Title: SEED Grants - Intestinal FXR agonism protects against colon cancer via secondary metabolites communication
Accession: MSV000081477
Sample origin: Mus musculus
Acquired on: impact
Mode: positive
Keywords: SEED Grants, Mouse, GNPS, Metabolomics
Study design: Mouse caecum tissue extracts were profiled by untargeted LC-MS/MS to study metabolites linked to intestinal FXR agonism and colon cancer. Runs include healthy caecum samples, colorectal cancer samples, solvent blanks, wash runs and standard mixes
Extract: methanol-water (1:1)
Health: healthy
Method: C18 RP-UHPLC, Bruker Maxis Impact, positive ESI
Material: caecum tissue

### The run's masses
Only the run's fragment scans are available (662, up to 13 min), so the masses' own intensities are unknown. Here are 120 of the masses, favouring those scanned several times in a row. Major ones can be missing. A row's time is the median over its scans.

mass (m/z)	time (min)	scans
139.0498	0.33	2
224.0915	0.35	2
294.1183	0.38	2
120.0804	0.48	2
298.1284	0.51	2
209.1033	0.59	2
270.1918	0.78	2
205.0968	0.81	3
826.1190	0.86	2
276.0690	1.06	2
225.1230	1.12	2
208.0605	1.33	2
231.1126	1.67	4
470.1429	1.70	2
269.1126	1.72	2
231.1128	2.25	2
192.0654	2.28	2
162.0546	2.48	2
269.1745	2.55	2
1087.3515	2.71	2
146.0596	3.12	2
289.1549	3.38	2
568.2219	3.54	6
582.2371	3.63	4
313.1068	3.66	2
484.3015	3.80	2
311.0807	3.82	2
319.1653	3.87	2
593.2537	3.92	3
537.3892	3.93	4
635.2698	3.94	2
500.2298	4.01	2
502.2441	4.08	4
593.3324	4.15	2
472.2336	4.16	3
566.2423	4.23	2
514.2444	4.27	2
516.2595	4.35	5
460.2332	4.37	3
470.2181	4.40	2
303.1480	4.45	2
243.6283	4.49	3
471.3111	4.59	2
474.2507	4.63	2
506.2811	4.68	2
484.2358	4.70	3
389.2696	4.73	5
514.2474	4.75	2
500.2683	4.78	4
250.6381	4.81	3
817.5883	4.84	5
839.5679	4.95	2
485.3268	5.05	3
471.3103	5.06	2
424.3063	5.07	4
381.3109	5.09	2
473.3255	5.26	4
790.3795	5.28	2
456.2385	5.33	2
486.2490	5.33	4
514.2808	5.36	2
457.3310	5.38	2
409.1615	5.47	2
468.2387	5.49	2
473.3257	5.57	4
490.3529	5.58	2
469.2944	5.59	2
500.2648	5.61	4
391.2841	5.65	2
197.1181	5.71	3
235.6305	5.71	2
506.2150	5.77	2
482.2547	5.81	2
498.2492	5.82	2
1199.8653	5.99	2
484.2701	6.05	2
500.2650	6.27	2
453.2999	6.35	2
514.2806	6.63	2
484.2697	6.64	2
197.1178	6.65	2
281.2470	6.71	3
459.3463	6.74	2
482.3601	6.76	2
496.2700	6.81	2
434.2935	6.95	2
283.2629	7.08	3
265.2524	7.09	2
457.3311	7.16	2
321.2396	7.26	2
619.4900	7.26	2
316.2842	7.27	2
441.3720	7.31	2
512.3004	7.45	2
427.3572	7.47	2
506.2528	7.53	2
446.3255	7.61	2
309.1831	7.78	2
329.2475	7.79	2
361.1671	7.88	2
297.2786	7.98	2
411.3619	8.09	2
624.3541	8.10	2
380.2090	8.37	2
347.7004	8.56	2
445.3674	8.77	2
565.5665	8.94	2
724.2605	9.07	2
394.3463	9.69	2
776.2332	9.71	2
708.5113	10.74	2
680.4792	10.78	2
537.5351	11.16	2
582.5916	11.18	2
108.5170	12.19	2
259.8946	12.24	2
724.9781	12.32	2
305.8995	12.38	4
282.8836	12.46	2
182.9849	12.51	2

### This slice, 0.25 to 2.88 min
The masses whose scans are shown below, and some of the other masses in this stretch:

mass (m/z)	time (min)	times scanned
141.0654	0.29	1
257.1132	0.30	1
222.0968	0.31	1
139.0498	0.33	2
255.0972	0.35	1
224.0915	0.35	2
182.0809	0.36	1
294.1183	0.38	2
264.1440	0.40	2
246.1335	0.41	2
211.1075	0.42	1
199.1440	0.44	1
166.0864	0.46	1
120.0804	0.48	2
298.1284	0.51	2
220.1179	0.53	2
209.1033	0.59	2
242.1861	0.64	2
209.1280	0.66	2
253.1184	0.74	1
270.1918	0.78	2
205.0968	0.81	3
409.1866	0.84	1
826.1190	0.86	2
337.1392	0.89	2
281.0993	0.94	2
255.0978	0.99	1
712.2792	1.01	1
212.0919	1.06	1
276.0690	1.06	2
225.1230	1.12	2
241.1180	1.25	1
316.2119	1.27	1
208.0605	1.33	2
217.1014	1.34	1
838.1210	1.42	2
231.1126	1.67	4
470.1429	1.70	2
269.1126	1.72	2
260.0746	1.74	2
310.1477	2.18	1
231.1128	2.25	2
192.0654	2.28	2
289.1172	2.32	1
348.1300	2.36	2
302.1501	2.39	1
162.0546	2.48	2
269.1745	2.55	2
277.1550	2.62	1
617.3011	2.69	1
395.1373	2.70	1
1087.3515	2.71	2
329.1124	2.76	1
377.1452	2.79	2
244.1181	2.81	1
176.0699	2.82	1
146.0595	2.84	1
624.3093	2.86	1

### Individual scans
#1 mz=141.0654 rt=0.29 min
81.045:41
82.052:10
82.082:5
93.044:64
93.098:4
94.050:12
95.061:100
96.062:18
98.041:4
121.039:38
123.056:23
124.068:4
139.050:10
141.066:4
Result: Ion C6H9N2O2+, likely [M+H]+ of C6H8N2O2; structure open. (p = 0.99).
Possible structures for C6H8N2O2 [M+H]+ (probability): 0.36 imidazole propionate, O=C(O)CCc1c[nH]cn1; 0.04 1-hydroxy-3-(1H-imidazol-4-yl)propan-2-one, O=C(CO)Cc1c[nH]cn1; 0.60 none of these
Peak formulas, by exact mass: 81.045: C4H5N2+; 93.044: C5H5N2+; 95.061: C5H7N2+; 123.056: C6H7N2O+; 141.066: precursor

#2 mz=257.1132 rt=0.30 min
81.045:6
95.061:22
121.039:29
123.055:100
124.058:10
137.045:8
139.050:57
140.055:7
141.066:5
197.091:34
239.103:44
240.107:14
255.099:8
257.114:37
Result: Tentative composition C11H17N2O5+. (p = 0.67).
Peak formulas, by exact mass: 81.045: C4H5N2+; 121.039: C6H5N2O+; 123.055: C6H7N2O+; 137.045: C4H9O5+; 139.050: C6H7N2O2+; 141.066: C6H9N2O2+; 197.091: C9H13N2O3+; 239.103: C11H15N2O4+; 257.114: precursor

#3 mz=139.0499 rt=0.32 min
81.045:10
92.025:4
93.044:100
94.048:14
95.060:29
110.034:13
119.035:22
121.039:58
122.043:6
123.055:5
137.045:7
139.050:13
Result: [M+H]+ of C6H6N2O2, probably Urocanic acid, O=C(O)C=Cc1cnc[nH]1. (p = 0.82).
Possible structures for C6H6N2O2 [M+H]+ (probability): 0.82 Urocanic acid, O=C(O)C=Cc1cnc[nH]1; 0.06 2-(1H-pyrimidin-6-ylidene)acetic acid, O=C(O)C=C1C=CN=CN1; 0.12 none of these
Peak formulas, by exact mass: 81.045: C4H5N2+; 93.044: C5H5N2+; 95.060: C5H7N2+; 121.039: C6H5N2O+

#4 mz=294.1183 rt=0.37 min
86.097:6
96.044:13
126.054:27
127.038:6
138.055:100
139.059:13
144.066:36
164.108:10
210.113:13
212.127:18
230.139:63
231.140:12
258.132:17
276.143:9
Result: Likely N-Acetylmuramic Acid, CC(=O)NC1C(O)OC(CO)C(O)C1OC(C)C(=O)O or a close isomer (C11H19NO8, [M+H]+).

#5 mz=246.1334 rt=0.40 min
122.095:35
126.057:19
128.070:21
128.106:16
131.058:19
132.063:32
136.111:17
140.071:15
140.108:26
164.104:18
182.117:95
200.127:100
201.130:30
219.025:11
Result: Ion formula C11H20NO5+; adduct and structure open. (p = 0.98).
Peak formulas, by exact mass: 122.095: C8H12N+; 128.070: C6H10NO2+; 128.106: C7H14NO+; 136.111: C9H14N+; 182.117: C10H16NO2+; 200.127: C10H18NO3+

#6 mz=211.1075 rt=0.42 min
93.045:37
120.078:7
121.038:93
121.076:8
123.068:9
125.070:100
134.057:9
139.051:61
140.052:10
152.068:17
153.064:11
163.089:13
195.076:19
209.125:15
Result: Tentative composition C10H15N2O3+. (p = 0.84).
Peak formulas, by exact mass: 93.045: C5H5N2+; 121.038: C6H5N2O+; 121.076: C7H9N2+; 125.070: C6H9N2O+; 195.076: C9H11N2O3+

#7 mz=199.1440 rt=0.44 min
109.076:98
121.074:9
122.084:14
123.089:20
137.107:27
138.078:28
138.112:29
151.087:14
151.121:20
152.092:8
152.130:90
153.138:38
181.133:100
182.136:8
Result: Ion formula C10H19N2O2+; adduct and structure open. (p = 0.96).
Peak formulas, by exact mass: 109.076: C6H9N2+; 122.084: C7H10N2+•; 137.107: C8H13N2+; 138.078: C7H10N2O+•; 151.087: C8H11N2O+; 153.138: C9H17N2+; 181.133: C10H17N2O+

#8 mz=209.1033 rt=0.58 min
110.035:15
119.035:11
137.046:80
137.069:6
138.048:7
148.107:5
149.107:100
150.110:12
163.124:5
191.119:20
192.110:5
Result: Ion C9H13N4O2+, likely [M+H]+ of C9H12N4O2; structure open.

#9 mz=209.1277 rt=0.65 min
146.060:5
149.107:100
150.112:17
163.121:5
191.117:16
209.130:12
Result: Ion formula C11H17N2O2+; adduct and structure open. A better scan would help confirm this. (p = 0.96).
Peak formulas, by exact mass: 146.060: C9H8NO+; 149.107: C9H13N2+; 191.117: C11H15N2O+; 209.130: precursor

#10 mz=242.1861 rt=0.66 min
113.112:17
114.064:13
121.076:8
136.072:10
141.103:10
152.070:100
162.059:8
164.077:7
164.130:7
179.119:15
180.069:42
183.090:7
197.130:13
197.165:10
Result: Ion formula C12H24N3O2+; adduct and structure open. A better scan would help confirm this. Some main peaks are unassigned, so the spectrum may be mixed.

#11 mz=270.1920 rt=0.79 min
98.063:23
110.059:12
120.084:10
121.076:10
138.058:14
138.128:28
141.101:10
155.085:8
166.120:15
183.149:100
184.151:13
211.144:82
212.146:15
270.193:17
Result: Tentatively cyclo(L-Leu-Arg), CC(C)CC1NC(=O)C(CCCNC(=N)N)NC1=O or a related isomer (C12H23N5O2, [M+H]+). (p = 0.58).
Peak formulas, by exact mass: 121.076: C7H9N2+; 138.128: C9H16N+; 141.101: C7H13N2O+; 166.120: C8H14N4+•; 183.149: C10H19N2O+; 211.144: C11H19N2O2+; 270.193: precursor

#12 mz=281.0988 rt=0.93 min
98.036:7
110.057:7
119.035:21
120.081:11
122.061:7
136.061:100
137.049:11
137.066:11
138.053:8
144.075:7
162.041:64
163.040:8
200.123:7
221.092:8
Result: Ion C10H13N6O4+, likely [M+H]+ of C10H12N6O4; structure open. (p = 0.82).
Possible structures for C10H12N6O4 [M+H]+ (probability): 0.23 3-hydroxy-2-(7H-purin-6-ylcarbamoylamino)butanoic acid, CC(O)C(NC(=O)Nc1ncnc2nc[nH]c12)C(=O)O; 0.06 5-(6-aminopurin-9-yl)-3,4-dihydroxyoxolane-2-carboxamide, NC(=O)C1OC(n2cnc3c(N)ncnc32)C(O)C1O; 0.71 none of these
Peak formulas, by exact mass: 119.035: C5H3N4+; 122.061: C7H8NO+; 136.061: C5H6N5+; 162.041: C6H4N5O+

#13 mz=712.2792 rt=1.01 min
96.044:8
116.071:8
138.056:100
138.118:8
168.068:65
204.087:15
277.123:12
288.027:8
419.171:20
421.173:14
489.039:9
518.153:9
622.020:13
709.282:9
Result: Tentative composition C28H46N3O18+. A better scan would help confirm this.

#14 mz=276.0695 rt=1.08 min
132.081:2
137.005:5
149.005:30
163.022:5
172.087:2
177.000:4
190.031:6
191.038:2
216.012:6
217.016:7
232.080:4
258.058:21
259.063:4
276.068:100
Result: Ion C14H14NO3S+, likely [M+H]+ of C14H13NO3S; structure open. (p = 0.78).
Peak formulas, by exact mass: 132.081: C9H10N+; 137.005: C7H5OS+; 149.005: C8H5OS+; 177.000: C9H5O2S+; 190.031: C10H8NOS+; 216.012: C11H6NO2S+; 258.058: C14H12NO2S+; 276.068: precursor

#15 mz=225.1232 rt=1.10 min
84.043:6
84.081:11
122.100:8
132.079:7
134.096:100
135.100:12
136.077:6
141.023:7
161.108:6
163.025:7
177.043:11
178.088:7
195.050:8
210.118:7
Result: Ion formula C11H17N2O3+; adduct and structure open. (p = 0.93).
Peak formulas, by exact mass: 84.043: C4H6NO+; 84.081: C5H10N+; 134.096: C9H12N+; 161.108: C10H13N2+

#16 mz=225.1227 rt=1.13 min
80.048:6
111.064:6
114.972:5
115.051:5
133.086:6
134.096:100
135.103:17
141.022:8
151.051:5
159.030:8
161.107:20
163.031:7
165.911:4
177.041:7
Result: Ion C11H17N2O3+, likely [M+H]+ of C11H16N2O3; structure open. A better scan would help confirm this. (p = 0.71).
Peak formulas, by exact mass: 80.048: C5H6N+; 134.096: C9H12N+; 161.107: C10H13N2+

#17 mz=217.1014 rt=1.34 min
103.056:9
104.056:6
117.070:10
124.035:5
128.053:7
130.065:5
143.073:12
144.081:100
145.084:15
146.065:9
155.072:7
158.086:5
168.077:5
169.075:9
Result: Not annotated.

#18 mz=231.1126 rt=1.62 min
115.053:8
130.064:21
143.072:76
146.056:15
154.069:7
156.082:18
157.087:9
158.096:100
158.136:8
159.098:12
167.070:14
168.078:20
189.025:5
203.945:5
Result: [M+H]+ of C13H14N2O2, probably Tetrahydroharman-3-carboxylic acid, CC1NC(C(=O)O)Cc2c1[nH]c1ccccc21. A better scan would help confirm this. (p = 0.80).
Possible structures for C13H14N2O2 [M+H]+ (probability): 0.80 Tetrahydroharman-3-carboxylic acid, CC1NC(C(=O)O)Cc2c1[nH]c1ccccc21; 0.20 none of these
Peak formulas, by exact mass: 115.053: C9H7+; 143.072: C10H9N+•; 158.096: C11H12N+

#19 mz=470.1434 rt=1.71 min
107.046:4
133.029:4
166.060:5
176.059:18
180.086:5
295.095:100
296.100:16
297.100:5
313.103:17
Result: Tentative composition C20H20N7O7+. A better scan would help confirm this. (p = 0.86)

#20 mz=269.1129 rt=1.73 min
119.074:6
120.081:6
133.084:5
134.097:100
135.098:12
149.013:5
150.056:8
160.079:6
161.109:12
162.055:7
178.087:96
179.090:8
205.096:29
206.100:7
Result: Ion formula C12H17N2O5+; adduct and structure open. A better scan would help confirm this. (p = 0.95).
Peak formulas, by exact mass: 120.081: C8H10N+; 134.097: C9H12N+; 162.055: C9H8NO2+; 205.096: C11H13N2O2+

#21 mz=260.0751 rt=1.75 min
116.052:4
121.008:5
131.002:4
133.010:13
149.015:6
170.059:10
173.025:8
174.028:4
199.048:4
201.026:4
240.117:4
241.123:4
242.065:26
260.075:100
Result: Tentative composition C14H14NO2S+. A better scan would help confirm this.

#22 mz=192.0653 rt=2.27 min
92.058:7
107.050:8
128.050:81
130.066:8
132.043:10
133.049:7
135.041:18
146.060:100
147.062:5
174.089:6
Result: Tentatively (2-oxo-2,3-dihydro-1H-indol-3-yl)acetic acid, O=C(O)CC1C(O)=Nc2ccccc21 (C10H9NO3, [M+H]+). A better scan would help confirm this. (p = 0.59).
Possible structures for C10H9NO3 [M+H]+ (probability): 0.59 (2-oxo-2,3-dihydro-1H-indol-3-yl)acetic acid, O=C(O)CC1C(O)=Nc2ccccc21; 0.08 3-(2-hydroxyacetyl)-1,3-dihydroindol-2-one, O=C(CO)C1C(=O)Nc2ccccc21; 0.33 none of these
Peak formulas, by exact mass: 128.050: C9H6N+; 132.043: C8H6NO+; 146.060: C9H8NO+

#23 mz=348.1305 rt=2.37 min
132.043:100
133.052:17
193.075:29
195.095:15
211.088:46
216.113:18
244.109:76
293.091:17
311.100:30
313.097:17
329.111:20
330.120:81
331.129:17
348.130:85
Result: Neutral losses: H2O to 330.120.

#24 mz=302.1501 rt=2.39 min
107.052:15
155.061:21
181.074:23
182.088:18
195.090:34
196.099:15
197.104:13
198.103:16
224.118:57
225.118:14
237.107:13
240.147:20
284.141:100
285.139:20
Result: Ion C16H20N3O3+, likely [M+H]+ of C16H19N3O3; structure open.

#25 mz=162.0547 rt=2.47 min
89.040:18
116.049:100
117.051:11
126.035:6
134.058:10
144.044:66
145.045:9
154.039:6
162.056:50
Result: Ion C9H8NO2+, likely [M+H]+ of C9H7NO2; structure open. (p = 0.93). Class: Quinolines and derivatives. A better scan would help confirm this.
Possible structures for C9H7NO2 [M+H]+ (probability): 0.12 2,8-Quinolinediol, O=c1ccc2cccc(O)c2[nH]1; 0.04 quinoline-2,6-diol, Oc1ccc2nc(O)ccc2c1; 0.04 Quinoline-4,8-diol, Oc1ccnc2c(O)cccc12; 0.80 none of these
Peak formulas, by exact mass: 116.049: C8H6N+; 144.044: C9H6NO+; 162.056: precursor

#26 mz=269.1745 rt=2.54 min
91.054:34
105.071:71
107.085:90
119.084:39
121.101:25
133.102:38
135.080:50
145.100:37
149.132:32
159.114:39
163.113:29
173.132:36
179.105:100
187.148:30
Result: Ion formula C15H25O4+; adduct and structure open.

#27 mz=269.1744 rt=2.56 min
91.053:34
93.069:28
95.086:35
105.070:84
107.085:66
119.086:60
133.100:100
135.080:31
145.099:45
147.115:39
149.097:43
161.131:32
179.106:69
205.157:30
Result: Ion formula C15H25O4+; adduct and structure open.

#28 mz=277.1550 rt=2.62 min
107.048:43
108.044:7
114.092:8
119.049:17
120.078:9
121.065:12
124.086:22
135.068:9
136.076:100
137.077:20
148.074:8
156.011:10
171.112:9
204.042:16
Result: Likely Cyclo(Tyr-Leu), CC(C)CC1NC(=O)C(Cc2ccc(O)cc2)NC1=O or a close isomer (C15H20N2O3, [M+H]+). (p = 0.70). Class: Carboxylic acids and derivatives.
Peak formulas, by exact mass: 108.044: C6H6NO+; 114.092: C6H12NO+; 119.049: C8H7O+; 121.065: C8H9O+; 136.076: C8H10NO+; 148.074: C9H10NO+; 171.112: C8H15N2O2+

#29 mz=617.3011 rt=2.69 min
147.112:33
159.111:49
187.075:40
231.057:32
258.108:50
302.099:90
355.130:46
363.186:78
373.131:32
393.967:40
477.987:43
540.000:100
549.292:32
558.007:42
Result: Fragments with one fitting formula: 147.112 C6H15N2O2+.

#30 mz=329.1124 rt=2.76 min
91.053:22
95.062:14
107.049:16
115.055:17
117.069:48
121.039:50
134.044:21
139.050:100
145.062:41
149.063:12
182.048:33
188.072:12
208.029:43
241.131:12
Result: Fragments with one fitting formula: 117.069 C9H9+, 115.055 C9H7+, 107.049 C7H7O+.

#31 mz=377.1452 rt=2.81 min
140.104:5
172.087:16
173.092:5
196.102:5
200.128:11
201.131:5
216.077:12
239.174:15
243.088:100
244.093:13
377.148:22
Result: Tentatively Riboflavin, Cc1cc2nc3c(=O)[nH]c(=O)nc-3n(CC(O)C(O)C(O)CO)c2cc1C (C17H20N4O6, [M+H]+). (p = 0.58). Class: Pteridines and derivatives.
Possible structures for C17H20N4O6 [M+H]+ (probability): 0.58 Riboflavin, Cc1cc2nc3c(=O)[nH]c(=O)nc-3n(CC(O)C(O)C(O)CO)c2cc1C; 0.09 Cc1ccc2c(nc3c(=O)[nH]c(=O)nc-3n2CC(O)C(O)C(O)CO)c1C; 0.33 none of these
Peak formulas, by exact mass: 172.087: C10H10N3+; 216.077: C13H12O3+•; 377.148: precursor

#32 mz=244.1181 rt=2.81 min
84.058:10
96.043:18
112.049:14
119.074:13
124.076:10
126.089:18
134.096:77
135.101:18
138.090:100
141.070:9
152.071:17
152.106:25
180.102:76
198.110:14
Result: Ion formula C11H18NO5+; adduct and structure open. A better scan would help confirm this.

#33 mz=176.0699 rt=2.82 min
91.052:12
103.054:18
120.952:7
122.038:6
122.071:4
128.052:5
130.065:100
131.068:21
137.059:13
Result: Ion C10H10NO2+, likely [M+H]+ of C10H9NO2; structure open. (p = 0.97). Class: Indoles and derivatives.
Possible structures for C10H9NO2 [M+H]+ (probability): 0.37 Indole-3-acetic acid, O=C(O)Cc1c[nH]c2ccccc12; 0.63 none of these
Peak formulas, by exact mass: 103.054: C8H7+; 130.065: C9H8N+; 137.059: C8H9O2+

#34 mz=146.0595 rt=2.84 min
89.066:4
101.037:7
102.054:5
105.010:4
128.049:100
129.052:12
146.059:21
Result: Ion formula C9H8NO+; adduct and structure open. A better scan would help confirm this. (p = 0.98).
Peak formulas, by exact mass: 101.037: C8H5+; 128.049: C9H6N+; 146.059: precursor

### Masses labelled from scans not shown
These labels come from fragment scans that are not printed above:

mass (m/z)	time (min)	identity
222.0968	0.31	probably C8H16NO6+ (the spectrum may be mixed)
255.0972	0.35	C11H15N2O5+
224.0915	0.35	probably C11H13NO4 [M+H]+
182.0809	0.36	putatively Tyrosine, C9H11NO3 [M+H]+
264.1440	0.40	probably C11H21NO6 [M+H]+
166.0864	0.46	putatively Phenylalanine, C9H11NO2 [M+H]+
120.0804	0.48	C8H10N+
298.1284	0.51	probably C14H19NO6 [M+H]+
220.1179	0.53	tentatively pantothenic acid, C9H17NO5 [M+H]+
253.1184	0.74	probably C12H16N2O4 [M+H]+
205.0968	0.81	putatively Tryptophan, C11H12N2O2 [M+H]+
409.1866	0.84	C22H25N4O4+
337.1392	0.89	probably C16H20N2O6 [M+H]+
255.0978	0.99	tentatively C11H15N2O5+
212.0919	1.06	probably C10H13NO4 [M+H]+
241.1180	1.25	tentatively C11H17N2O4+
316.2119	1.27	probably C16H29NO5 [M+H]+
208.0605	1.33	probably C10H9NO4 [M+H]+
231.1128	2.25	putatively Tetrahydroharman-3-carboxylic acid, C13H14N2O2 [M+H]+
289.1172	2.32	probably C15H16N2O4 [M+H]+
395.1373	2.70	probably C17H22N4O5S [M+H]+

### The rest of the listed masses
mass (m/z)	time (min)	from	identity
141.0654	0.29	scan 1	probably C6H8N2O2 [M+H]+
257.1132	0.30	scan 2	tentatively C11H17N2O5+
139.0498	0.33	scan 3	likely Urocanic acid, C6H6N2O2 [M+H]+
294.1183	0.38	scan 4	likely N-Acetylmuramic Acid or an isomer, C11H19NO8 [M+H]+
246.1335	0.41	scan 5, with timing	probably [M+H-H2O]+ of the molecule that gives 264.1440 (C11H21NO6)
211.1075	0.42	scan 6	tentatively C10H15N2O3+
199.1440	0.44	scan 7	C10H19N2O2+
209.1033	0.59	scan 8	probably C9H12N4O2 [M+H]+
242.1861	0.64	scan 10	probably C12H24N3O2+ (the spectrum may be mixed)
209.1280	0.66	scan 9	probably C11H17N2O2+
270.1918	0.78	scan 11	tentatively cyclo(L-Leu-Arg) or an isomer, C12H23N5O2 [M+H]+
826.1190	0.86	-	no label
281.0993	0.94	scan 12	probably C10H12N6O4 [M+H]+
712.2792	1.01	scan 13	tentatively C28H46N3O18+
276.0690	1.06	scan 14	probably C14H13NO3S [M+H]+
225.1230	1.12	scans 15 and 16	probably C11H16N2O3 [M+H]+
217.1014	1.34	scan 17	no label
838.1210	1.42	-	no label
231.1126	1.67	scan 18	likely Tetrahydroharman-3-carboxylic acid, C13H14N2O2 [M+H]+
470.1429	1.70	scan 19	tentatively C20H20N7O7+
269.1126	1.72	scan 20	probably C12H17N2O5+
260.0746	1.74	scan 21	tentatively C14H14NO2S+
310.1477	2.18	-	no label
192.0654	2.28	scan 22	tentatively (2-oxo-2,3-dihydro-1H-indol-3-yl)acetic acid, C10H9NO3 [M+H]+
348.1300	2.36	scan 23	no label
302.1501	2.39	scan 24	probably C16H19N3O3 [M+H]+
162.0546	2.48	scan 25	probably C9H7NO2 [M+H]+
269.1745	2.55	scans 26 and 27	probably C15H25O4+
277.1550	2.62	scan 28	likely Cyclo(Tyr-Leu) or an isomer, C15H20N2O3 [M+H]+
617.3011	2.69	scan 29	no label
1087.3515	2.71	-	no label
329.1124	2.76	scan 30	no label
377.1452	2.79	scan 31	tentatively Riboflavin, C17H20N4O6 [M+H]+
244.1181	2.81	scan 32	probably C11H18NO5+
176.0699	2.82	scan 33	probably C10H9NO2 [M+H]+
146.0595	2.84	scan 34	probably C9H8NO+
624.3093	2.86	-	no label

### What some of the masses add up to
- At 0.40 min, 2 masses probably come from one molecule, C11H21NO6: 264.1440 [M+H]+ and 246.1335 [M+H-H2O]+.